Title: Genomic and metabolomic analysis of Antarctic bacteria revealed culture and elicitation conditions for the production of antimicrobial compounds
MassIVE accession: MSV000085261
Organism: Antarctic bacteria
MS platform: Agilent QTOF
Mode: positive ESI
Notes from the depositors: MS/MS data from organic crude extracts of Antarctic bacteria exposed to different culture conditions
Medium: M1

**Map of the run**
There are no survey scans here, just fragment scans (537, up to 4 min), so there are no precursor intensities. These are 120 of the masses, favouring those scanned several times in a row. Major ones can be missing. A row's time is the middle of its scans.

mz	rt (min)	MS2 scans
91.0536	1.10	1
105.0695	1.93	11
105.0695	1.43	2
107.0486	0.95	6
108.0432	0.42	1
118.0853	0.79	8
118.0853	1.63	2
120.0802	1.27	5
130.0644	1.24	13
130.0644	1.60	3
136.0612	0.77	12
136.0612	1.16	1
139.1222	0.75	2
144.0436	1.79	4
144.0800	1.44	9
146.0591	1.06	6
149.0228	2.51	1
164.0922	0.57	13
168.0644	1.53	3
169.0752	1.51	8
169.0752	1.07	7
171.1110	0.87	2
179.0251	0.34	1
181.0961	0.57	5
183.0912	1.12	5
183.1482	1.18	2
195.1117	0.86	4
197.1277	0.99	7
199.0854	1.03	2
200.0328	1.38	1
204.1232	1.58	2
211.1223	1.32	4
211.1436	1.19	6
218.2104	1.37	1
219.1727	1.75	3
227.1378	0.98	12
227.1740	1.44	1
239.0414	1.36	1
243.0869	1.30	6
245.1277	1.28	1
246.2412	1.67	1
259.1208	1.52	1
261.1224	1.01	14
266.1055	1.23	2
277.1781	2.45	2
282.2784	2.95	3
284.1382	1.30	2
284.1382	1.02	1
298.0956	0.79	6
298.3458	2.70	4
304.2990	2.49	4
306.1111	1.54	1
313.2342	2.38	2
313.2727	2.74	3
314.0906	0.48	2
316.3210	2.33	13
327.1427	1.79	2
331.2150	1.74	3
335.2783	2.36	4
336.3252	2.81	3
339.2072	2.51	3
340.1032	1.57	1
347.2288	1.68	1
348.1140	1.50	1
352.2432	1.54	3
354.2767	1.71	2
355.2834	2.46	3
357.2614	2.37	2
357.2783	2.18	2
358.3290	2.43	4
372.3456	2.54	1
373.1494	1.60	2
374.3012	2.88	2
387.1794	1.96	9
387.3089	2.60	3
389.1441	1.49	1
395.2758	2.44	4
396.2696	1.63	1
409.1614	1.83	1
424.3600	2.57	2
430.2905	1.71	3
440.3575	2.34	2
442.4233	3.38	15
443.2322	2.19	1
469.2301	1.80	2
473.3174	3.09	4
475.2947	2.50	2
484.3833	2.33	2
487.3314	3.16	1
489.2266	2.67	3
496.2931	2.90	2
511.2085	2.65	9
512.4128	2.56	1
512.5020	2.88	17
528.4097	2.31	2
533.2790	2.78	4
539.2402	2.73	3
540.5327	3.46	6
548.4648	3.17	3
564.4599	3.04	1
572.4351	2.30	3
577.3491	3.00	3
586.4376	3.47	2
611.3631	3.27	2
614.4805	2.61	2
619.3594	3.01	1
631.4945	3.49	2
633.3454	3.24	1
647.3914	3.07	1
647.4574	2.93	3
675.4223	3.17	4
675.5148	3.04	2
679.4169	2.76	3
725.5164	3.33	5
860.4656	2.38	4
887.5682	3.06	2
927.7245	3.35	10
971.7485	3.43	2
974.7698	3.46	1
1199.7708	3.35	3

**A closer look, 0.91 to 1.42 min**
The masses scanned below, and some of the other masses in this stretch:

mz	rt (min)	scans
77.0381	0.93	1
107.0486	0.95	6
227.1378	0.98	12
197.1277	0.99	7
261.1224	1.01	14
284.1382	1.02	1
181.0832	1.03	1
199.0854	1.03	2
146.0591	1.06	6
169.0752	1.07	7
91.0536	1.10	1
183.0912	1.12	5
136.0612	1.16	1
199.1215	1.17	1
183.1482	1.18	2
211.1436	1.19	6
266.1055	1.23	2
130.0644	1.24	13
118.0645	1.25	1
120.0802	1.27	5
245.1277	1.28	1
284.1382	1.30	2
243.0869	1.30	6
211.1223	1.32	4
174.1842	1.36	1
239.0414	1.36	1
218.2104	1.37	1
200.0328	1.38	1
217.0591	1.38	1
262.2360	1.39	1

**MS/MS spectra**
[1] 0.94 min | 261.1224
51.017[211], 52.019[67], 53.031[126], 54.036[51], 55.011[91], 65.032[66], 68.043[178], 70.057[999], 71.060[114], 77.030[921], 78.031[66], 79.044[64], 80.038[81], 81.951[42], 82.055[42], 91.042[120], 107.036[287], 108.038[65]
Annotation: Ion formula C14H17N2O3+; adduct and structure open. A better scan would help confirm this. Much of the strong signal is not assigned to this ion.

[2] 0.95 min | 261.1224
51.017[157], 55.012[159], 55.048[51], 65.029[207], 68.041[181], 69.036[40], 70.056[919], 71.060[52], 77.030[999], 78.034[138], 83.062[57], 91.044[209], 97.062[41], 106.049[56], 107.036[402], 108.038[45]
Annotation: Ion formula C14H17N2O3+; adduct and structure open. A better scan would help confirm this. Much of the strong signal is not assigned to this ion.

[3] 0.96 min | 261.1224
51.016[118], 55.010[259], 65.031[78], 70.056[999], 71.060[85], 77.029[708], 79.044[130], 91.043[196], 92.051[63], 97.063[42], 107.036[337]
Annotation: Best ion formula, uncertain: C14H17N2O3+. A better scan would help confirm this. Much of the strong signal is not assigned to this ion.

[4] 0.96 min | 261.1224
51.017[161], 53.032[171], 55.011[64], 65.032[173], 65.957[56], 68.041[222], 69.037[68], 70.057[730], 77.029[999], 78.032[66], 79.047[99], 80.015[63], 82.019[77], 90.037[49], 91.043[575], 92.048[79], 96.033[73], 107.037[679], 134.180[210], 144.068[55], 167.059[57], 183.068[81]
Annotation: Best ion formula, uncertain: C14H17N2O3+. A better scan would help confirm this. Much of the strong signal is not assigned to this ion.

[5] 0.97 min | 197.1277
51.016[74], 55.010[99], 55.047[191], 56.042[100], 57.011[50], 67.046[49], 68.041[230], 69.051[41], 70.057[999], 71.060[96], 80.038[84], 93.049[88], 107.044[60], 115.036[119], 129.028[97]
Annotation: Best ion formula, uncertain: C10H17N2O2+. A better scan would help confirm this. Much of the strong signal is not assigned to this ion.

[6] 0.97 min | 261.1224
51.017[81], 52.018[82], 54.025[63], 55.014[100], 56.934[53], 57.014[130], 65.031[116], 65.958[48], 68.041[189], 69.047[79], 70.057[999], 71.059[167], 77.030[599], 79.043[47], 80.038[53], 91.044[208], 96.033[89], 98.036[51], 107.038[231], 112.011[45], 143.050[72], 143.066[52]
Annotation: Best ion formula, uncertain: C14H17N2O3+. A better scan would help confirm this. Much of the strong signal is not assigned to this ion.

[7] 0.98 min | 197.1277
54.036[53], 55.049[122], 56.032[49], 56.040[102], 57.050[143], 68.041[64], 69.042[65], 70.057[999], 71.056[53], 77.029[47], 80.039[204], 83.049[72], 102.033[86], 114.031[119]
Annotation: Best ion formula, uncertain: C10H17N2O2+. A better scan would help confirm this. Much of the strong signal is not assigned to this ion.

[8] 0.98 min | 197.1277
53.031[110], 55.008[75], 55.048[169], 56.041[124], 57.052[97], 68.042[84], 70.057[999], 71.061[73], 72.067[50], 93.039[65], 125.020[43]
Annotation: Best ion formula, uncertain: C10H17N2O2+. A better scan would help confirm this. Much of the strong signal is not assigned to this ion.

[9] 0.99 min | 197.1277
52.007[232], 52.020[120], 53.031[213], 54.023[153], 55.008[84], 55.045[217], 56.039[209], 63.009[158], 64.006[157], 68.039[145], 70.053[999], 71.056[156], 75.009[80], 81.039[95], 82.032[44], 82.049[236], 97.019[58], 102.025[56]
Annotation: Best ion formula, uncertain: C10H17N2O2+. Estimated probability 0.85. Class: Carboxylic acids and derivatives. A better scan would help confirm this.
Ranked candidates for C10H16N2O2 [M+H]+: 2-(pyrrolidine-1-carbonyl)pyrrolidine-1-carbaldehyde, O=CN1CCCC1C(=O)N1CCCC1: 0.13; other: 0.87

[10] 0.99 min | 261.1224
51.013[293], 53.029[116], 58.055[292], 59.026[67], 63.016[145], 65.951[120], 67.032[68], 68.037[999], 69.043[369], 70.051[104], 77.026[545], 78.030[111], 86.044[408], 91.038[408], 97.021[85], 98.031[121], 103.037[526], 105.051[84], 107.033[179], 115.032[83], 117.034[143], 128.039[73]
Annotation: [M+H]+ of C14H16N2O3; probably cyclo(tyrosyl-prolyl), O=C1NC(Cc2ccc(O)cc2)C(=O)N2CCCC12 or a near isomer. Estimated probability 0.86. Class: Carboxylic acids and derivatives. A better scan would help confirm this.
Peak assignments: 91.038: C3H7O3+; 117.034: C8H5O+

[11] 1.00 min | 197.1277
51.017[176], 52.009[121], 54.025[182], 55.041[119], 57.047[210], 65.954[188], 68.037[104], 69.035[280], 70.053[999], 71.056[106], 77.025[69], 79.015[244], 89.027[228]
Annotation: Best ion formula, uncertain: C10H17N2O2+. A better scan would help confirm this. Estimated probability 0.71.
Peak assignments: 69.035: C4H5O+

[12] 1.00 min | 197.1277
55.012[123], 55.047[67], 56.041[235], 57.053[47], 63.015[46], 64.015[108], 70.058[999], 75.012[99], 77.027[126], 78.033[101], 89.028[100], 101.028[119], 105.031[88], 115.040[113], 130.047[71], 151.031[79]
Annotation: Best ion formula, uncertain: C10H17N2O2+. A better scan would help confirm this. Much of the strong signal is not assigned to this ion.

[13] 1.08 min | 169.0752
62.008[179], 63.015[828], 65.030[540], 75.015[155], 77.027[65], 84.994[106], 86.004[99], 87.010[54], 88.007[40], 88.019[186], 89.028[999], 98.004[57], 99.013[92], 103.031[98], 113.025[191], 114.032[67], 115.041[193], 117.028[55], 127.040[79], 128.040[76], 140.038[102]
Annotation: Ion formula C11H9N2+; adduct and structure open. A better scan would help confirm this. Much of the strong signal is not assigned to this ion.

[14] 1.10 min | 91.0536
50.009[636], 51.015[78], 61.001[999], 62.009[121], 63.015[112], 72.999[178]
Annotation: Ion formula C7H7+; adduct and structure open. A better scan would help confirm this. Much of the strong signal is not assigned to this ion.

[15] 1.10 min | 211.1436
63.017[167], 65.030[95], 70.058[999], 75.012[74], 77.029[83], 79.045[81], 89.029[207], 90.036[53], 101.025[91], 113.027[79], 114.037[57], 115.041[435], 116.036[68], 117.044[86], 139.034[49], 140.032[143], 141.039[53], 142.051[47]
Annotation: Best ion formula, uncertain: C11H19N2O2+. A better scan would help confirm this. Much of the strong signal is not assigned to this ion.

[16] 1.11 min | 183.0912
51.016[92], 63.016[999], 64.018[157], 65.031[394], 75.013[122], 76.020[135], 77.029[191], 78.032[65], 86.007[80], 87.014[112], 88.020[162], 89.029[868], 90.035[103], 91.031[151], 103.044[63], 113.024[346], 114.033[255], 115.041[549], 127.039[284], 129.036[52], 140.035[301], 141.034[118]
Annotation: Best ion formula, uncertain: C12H11N2+. A better scan would help confirm this. Much of the strong signal is not assigned to this ion.

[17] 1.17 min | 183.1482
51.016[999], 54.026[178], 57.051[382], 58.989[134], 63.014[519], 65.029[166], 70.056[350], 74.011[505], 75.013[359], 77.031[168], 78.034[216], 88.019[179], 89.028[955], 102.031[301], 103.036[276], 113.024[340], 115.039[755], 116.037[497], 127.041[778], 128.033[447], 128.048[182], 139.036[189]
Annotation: Best ion formula, uncertain: C10H19N2O+. A better scan would help confirm this. Much of the strong signal is not assigned to this ion.

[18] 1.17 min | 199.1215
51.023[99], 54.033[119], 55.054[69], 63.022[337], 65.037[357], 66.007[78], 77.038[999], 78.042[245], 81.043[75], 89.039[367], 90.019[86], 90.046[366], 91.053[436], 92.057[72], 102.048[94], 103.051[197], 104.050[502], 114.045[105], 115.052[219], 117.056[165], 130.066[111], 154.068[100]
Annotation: Likely formula C13H14N2 ([M+H]+, ion C13H15N2+). Estimated probability 0.80.
Peak assignments: 51.023: C4H3+; 54.033: C3H4N+; 55.054: C4H7+; 63.022: C5H3+; 65.037: C5H5+; 77.038: C6H5+; 89.039: C7H5+; 91.053: C7H7+; 104.050: C7H6N+ loss of C6H9N; 130.066: C9H8N+ loss of C4H7N

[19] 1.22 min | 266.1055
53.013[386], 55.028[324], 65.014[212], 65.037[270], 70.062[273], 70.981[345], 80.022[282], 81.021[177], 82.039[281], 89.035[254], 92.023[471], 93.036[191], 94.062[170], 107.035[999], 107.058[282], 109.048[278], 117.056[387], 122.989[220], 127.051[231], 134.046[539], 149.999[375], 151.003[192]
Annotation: By mass alone: 109.048 C3H9O4+, 55.028 C2H3N2+, 53.013 C2HN2+.

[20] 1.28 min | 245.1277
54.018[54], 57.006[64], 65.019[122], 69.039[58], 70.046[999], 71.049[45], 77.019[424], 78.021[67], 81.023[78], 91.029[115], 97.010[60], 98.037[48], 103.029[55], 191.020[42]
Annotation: Best ion formula, uncertain: C14H17N2O2+. A better scan would help confirm this. Much of the strong signal is not assigned to this ion.

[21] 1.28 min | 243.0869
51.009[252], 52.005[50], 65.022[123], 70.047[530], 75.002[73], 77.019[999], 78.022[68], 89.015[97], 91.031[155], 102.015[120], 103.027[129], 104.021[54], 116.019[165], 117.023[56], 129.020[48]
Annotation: Ion formula C12H11N4O2+; adduct and structure open. A better scan would help confirm this. Much of the strong signal is not assigned to this ion.

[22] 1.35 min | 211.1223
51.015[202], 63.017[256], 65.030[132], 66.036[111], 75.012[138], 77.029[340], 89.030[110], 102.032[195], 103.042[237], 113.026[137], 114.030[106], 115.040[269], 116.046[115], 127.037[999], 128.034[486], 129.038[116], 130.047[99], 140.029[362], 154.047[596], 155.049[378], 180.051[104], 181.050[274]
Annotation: Best ion formula, uncertain: C14H15N2+. A better scan would help confirm this. Much of the strong signal is not assigned to this ion.

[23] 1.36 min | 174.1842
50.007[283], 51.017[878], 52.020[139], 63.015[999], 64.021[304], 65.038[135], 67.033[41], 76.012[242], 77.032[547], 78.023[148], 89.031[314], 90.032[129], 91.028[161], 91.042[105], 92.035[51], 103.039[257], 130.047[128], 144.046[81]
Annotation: Best ion formula, uncertain: C10H24NO+. A better scan would help confirm this. Much of the strong signal is not assigned to this ion.

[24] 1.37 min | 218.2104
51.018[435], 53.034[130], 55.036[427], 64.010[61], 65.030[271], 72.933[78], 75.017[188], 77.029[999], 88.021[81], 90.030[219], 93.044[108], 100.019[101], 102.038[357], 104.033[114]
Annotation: Best ion formula, uncertain: C12H28NO2+. A better scan would help confirm this. Much of the strong signal is not assigned to this ion.

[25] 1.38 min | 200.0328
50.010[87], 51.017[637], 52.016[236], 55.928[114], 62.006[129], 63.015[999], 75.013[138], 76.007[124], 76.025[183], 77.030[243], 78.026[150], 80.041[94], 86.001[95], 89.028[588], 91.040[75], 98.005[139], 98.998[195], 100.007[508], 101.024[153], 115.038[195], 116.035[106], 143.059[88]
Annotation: Best ion formula, uncertain: C11H6NO3+. A better scan would help confirm this. Much of the strong signal is not assigned to this ion.

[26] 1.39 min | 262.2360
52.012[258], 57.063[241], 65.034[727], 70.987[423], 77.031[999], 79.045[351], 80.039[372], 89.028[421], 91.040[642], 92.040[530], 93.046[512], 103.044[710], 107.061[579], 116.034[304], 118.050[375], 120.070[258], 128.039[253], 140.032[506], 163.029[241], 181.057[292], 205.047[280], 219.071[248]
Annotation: Best ion formula, uncertain: C14H32NO3+. A better scan would help confirm this. Much of the strong signal is not assigned to this ion.

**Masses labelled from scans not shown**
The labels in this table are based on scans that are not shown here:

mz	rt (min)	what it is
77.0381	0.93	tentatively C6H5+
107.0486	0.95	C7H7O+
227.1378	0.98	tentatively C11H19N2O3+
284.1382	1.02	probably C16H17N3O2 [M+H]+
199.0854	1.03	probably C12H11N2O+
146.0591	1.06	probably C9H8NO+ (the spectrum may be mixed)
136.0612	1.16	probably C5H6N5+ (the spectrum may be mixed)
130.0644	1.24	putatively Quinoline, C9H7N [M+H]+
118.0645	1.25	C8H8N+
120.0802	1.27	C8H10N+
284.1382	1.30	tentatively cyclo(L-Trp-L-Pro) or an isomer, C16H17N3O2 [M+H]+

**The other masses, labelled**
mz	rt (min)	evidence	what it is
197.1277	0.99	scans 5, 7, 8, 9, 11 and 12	tentatively C10H17N2O2+ (the spectrum may be mixed)
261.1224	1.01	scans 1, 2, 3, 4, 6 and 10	likely cyclo(tyrosyl-prolyl) or an isomer, C14H16N2O3 [M+H]+
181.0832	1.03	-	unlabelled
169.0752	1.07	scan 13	probably C11H9N2+ (the spectrum may be mixed)
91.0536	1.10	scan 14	probably C7H7+ (the spectrum may be mixed)
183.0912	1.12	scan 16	tentatively C12H11N2+ (the spectrum may be mixed)
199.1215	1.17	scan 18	probably C13H14N2 [M+H]+
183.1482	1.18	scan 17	tentatively C10H19N2O+ (the spectrum may be mixed)
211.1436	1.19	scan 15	tentatively C11H19N2O2+ (the spectrum may be mixed)
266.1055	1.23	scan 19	unlabelled
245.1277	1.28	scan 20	tentatively C14H17N2O2+ (the spectrum may be mixed)
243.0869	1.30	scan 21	probably C12H11N4O2+ (the spectrum may be mixed)
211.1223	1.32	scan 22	tentatively C14H15N2+ (the spectrum may be mixed)
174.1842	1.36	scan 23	tentatively C10H24NO+ (the spectrum may be mixed)
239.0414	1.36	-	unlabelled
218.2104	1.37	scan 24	tentatively C12H28NO2+ (the spectrum may be mixed)
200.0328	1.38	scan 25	tentatively C11H6NO3+ (the spectrum may be mixed)
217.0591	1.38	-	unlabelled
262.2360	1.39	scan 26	tentatively C14H32NO3+ (the spectrum may be mixed)